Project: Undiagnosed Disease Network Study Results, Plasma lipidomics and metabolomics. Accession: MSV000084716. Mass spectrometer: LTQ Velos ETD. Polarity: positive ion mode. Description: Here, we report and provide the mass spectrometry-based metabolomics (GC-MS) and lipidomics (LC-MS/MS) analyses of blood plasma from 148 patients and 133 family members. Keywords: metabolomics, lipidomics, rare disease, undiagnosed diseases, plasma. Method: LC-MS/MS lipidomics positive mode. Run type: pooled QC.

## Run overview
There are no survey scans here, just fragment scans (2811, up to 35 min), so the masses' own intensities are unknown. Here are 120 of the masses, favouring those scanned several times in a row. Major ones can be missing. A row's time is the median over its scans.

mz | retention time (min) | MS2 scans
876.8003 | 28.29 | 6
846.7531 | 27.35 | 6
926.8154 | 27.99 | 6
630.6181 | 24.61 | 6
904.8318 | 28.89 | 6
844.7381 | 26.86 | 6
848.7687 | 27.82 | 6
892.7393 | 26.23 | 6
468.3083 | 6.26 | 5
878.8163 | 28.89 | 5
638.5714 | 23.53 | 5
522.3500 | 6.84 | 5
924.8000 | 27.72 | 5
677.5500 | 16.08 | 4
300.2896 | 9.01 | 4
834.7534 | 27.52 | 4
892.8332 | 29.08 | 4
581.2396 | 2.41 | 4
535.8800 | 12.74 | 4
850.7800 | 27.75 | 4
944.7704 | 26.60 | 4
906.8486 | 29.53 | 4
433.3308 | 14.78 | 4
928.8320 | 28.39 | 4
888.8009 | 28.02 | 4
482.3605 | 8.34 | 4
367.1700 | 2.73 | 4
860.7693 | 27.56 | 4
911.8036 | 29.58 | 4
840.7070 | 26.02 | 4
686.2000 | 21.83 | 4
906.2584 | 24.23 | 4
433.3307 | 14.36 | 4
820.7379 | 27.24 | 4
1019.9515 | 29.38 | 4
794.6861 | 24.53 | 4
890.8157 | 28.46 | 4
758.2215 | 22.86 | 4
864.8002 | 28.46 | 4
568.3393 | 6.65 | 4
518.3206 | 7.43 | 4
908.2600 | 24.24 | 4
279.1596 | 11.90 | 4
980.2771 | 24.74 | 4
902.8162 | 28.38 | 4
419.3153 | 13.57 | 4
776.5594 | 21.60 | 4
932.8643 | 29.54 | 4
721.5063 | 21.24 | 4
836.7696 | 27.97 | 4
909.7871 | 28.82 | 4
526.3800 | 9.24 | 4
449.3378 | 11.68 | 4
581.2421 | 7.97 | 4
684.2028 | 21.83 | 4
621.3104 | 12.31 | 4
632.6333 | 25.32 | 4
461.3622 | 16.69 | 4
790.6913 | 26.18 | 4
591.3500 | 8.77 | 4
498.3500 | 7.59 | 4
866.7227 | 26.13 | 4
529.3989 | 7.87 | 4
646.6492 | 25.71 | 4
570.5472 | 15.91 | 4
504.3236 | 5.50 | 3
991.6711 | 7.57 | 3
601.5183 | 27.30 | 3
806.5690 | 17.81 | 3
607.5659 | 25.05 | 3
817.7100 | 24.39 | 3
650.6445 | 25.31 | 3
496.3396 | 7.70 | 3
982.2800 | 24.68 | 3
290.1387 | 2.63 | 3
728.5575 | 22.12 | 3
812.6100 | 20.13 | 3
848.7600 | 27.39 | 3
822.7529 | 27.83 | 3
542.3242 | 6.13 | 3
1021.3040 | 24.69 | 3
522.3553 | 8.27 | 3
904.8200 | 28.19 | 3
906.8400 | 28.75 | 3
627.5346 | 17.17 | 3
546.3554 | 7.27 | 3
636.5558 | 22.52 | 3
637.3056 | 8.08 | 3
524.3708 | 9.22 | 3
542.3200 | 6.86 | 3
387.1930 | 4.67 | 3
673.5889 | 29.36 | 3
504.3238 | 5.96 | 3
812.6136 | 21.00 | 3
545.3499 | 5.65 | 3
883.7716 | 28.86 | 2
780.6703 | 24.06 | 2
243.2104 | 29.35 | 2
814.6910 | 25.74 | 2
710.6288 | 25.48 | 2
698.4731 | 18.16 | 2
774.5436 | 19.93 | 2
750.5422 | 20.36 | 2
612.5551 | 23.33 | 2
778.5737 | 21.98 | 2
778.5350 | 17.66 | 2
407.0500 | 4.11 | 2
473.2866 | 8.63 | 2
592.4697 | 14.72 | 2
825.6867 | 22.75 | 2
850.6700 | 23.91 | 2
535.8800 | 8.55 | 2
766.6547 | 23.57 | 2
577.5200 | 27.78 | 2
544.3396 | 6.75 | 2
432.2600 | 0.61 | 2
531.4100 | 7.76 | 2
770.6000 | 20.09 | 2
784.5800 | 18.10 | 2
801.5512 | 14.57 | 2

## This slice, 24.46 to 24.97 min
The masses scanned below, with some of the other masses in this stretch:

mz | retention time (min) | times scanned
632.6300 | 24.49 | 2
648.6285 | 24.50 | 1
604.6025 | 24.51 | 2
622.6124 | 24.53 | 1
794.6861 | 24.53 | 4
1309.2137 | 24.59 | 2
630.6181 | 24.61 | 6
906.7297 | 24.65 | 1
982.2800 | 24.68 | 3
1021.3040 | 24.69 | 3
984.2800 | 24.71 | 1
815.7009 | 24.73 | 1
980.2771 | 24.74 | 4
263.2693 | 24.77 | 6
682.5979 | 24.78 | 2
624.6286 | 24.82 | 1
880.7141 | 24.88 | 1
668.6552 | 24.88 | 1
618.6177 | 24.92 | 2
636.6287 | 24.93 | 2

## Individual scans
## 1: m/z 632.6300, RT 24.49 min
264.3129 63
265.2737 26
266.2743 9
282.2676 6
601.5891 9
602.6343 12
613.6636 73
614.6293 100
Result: Likely inorganic or metal-containing ion. A better scan would help confirm this. Estimated probability 0.78.

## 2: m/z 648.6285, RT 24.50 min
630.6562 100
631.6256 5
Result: The ion is C42H82NO3+. A better scan would help confirm this. Much of the strong signal is not assigned to this ion.

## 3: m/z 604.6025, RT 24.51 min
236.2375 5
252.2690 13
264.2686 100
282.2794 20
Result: [M+H-H2O]+ of Cer 18:1;O2/22:0, C40H79NO3 (rule-based lipid annotation).
Fragment ions:
m/z 236.2375 C16H30N+
m/z 252.2690 C17H34N+
m/z 264.2686 C18H34N+
m/z 282.2794 C18H36NO+

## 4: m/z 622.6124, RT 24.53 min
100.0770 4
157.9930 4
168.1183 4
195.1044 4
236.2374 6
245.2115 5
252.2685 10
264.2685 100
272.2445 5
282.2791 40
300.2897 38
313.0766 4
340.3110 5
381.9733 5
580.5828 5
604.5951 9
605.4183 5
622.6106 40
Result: Appears at about the same time as scan 3, and together they fit one molecule, C40H79NO3, as [M+H-H2O]+ there and [M+H]+ here. ceramide; Cer 18:1;O2/22:0; C40H79NO3; [M+H]+.
Fragment ions:
m/z 236.2374 C16H30N+
m/z 245.2115 C14H29O3+
m/z 252.2685 C17H34N+
m/z 264.2685 C18H34N+
m/z 282.2791 C18H36NO+
m/z 300.2897 C18H38NO2+
m/z 622.6106 C40H80NO3+ (precursor)

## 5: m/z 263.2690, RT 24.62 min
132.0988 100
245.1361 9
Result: Ion formula probably C14H35N2O2+. A better scan would help confirm this.

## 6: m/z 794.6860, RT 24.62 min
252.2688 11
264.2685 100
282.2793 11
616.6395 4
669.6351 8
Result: Likely formula C48H93NO8 ([M+H-H2O]+, ion C48H92NO7+). Estimated probability 0.98.
Fragment ions:
m/z 252.2688 C17H34N+
m/z 264.2685 C18H34N+
m/z 282.2793 C18H36NO+
m/z 616.6395 C42H82NO+

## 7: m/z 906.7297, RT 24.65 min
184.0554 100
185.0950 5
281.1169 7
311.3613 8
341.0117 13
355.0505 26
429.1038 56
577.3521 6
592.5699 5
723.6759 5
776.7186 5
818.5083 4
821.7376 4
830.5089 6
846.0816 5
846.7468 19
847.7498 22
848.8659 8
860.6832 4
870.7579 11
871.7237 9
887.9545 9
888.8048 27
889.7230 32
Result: Ion formula probably C54H101NO7P+. A better scan would help confirm this.

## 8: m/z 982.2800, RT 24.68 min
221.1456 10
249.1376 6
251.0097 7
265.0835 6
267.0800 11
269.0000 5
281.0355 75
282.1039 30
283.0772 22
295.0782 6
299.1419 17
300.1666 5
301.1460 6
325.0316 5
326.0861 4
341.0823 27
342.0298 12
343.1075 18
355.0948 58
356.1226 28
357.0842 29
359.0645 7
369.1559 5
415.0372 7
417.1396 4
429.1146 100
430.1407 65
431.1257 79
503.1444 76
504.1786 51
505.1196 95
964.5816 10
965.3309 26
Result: Ion formula probably C43H52NO25+. A better scan would help confirm this. Estimated probability 0.75.
Fragment ions:
m/z 267.0800 C20H11O+
m/z 282.1039 C21H14O+•
m/z 299.1419 C22H19O+
m/z 326.0861 C14H16NO8+
m/z 342.0298 C9H12NO13+
m/z 357.0842 C18H15NO7+•
m/z 369.1559 C18H25O8+
m/z 417.1396 C18H25O11+
m/z 430.1407 C26H22O6+•
m/z 505.1196 C20H25O15+

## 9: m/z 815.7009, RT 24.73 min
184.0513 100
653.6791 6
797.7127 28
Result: Likely the lipid SM 42:1;O2 (C47H95N2O6P, [M+H]+). A better scan would help confirm this. Estimated probability 0.74.
Fragment ions:
m/z 653.6791 C43H89O3+

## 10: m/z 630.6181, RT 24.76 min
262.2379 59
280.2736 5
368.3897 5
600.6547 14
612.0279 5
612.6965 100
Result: Ion formula probably C42H80NO2+. A better scan would help confirm this. Much of the strong signal is not assigned to this ion.

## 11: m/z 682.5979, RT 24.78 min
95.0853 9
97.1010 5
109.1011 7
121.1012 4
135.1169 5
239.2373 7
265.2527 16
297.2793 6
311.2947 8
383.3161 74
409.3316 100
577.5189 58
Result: Likely formula C41H76O6 ([M+NH4]+, ion C41H80NO6+). Estimated probability 1.00.
Fragment ions:
m/z 95.0853 C7H11+
m/z 97.1010 C7H13+
m/z 109.1011 C8H13+
m/z 121.1012 C9H13+
m/z 135.1169 C10H15+
m/z 239.2373 C16H31O+
m/z 265.2527 C18H33O+
m/z 297.2793 C19H37O2+
m/z 311.2947 C20H39O2+
m/z 383.3161 C23H43O4+
m/z 409.3316 C25H45O4+
m/z 577.5189 C37H69O4+

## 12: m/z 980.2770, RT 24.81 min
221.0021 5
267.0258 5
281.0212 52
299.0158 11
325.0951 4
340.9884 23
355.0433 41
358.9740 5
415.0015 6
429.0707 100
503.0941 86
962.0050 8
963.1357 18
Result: Likely formula C45H51NO22 ([M+Na]+, ion C45H51NNaO22+). A better scan would help confirm this. Estimated probability 0.76.
Fragment ions:
m/z 267.0258 C13H8NaO5+
m/z 299.0158 C13H8NaO7+
m/z 355.0433 C16H12NaO8+
m/z 503.0941 C25H20NaO10+

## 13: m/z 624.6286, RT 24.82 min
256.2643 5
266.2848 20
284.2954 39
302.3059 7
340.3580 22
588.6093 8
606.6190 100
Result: Cer 40:0;O2, C40H81NO3, [M+H]+ (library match).
Fragment ions:
m/z 256.2643 C16H34NO+
m/z 266.2848 C18H36N+
m/z 284.2954 C18H38NO+
m/z 302.3059 C18H40NO2+
m/z 340.3580 C22H46NO+
m/z 588.6093 C40H78NO+ loss of 2 H2O
m/z 606.6190 C40H80NO2+ loss of H2O

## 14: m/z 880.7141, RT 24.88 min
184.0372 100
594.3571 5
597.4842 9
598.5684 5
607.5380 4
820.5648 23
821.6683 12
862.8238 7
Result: Likely the lipid PC O-44:4 (C52H98NO7P, [M+H]+). A better scan would help confirm this. Estimated probability 0.71.
Fragment ions:
m/z 184.0372 C4H11NO5P+
m/z 597.4842 C32H70O7P+
m/z 821.6683 C49H92NO6P+•

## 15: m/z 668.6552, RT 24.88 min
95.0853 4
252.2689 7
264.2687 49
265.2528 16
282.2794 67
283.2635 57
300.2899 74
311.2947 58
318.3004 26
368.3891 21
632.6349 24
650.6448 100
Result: Likely the lipid Cer 42:0;O3 (C42H85NO4, [M+H]+). Estimated probability 0.75.
Fragment ions:
m/z 95.0853 C7H11+
m/z 252.2689 C17H34N+
m/z 264.2687 C18H34N+
m/z 265.2528 C18H33O+
m/z 282.2794 C18H36NO+
m/z 283.2635 C18H35O2+
m/z 300.2899 C18H38NO2+
m/z 311.2947 C20H39O2+
m/z 318.3004 C18H40NO3+
m/z 368.3891 C24H50NO+
m/z 632.6349 C42H82NO2+ loss of 2 H2O
m/z 650.6448 C42H84NO3+ loss of H2O

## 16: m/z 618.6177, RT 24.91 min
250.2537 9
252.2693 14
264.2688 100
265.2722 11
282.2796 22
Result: Cer 18:1;O2/23:0, C41H81NO3, [M+H-H2O]+; ceramide by its class-specific fragments.
Fragment ions:
m/z 250.2537 C17H32N+
m/z 252.2693 C17H34N+
m/z 264.2688 C18H34N+
m/z 282.2796 C18H36NO+

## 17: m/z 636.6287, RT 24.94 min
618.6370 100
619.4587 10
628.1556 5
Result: Appears at about the same time as scan 16, and the two masses fit one molecule, C41H81NO3, as [M+H-H2O]+ there and [M+H]+ here. That would make the ion C41H82NO3+.

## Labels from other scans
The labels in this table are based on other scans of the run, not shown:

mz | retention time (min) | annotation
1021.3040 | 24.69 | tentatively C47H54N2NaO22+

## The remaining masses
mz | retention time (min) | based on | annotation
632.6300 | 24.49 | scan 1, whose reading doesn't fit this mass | unknown
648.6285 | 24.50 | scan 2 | probably C42H82NO3+ (the spectrum may be mixed)
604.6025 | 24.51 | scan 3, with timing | probably [M+H-H2O]+ of the molecule that gives 622.6124 (Cer 18:1;O2/22:0)
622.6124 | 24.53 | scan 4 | Cer 18:1;O2/22:0, C40H79NO3 [M+H]+
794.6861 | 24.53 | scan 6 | probably C48H93NO8 [M+H-H2O]+
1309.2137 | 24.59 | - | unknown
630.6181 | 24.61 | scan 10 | tentatively C42H80NO2+ (the spectrum may be mixed)
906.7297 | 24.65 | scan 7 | tentatively C54H101NO7P+
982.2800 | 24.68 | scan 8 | tentatively C43H52NO25+
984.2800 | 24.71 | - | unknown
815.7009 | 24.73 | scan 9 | likely SM 42:1;O2, C47H95N2O6P [M+H]+
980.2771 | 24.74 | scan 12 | probably C45H51NO22 [M+Na]+
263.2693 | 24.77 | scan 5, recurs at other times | tentatively C14H35N2O2+ (perhaps background, or a peak's tail)
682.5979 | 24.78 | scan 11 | probably C41H76O6 [M+NH4]+
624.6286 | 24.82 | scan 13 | putatively Cer 40:0;O2, C40H81NO3 [M+H]+
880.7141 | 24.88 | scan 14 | likely PC O-44:4, C52H98NO7P [M+H]+
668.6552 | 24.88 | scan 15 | likely Cer 42:0;O3, C42H85NO4 [M+H]+
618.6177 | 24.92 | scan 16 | Cer 18:1;O2/23:0, C41H81NO3 [M+H-H2O]+
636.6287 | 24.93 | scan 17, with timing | probably [M+H]+ of the molecule that gives 618.6177 (Cer 18:1;O2/23:0)

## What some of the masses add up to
- At 24.53 min, 2 masses probably come from one molecule, Cer 18:1;O2/22:0 (C40H79NO3): 622.6124 [M+H]+ and 604.6025 [M+H-H2O]+.
- At 24.92 min, 2 masses probably come from one molecule, Cer 18:1;O2/23:0 (C41H81NO3): 618.6177 [M+H-H2O]+ and 636.6287 [M+H]+.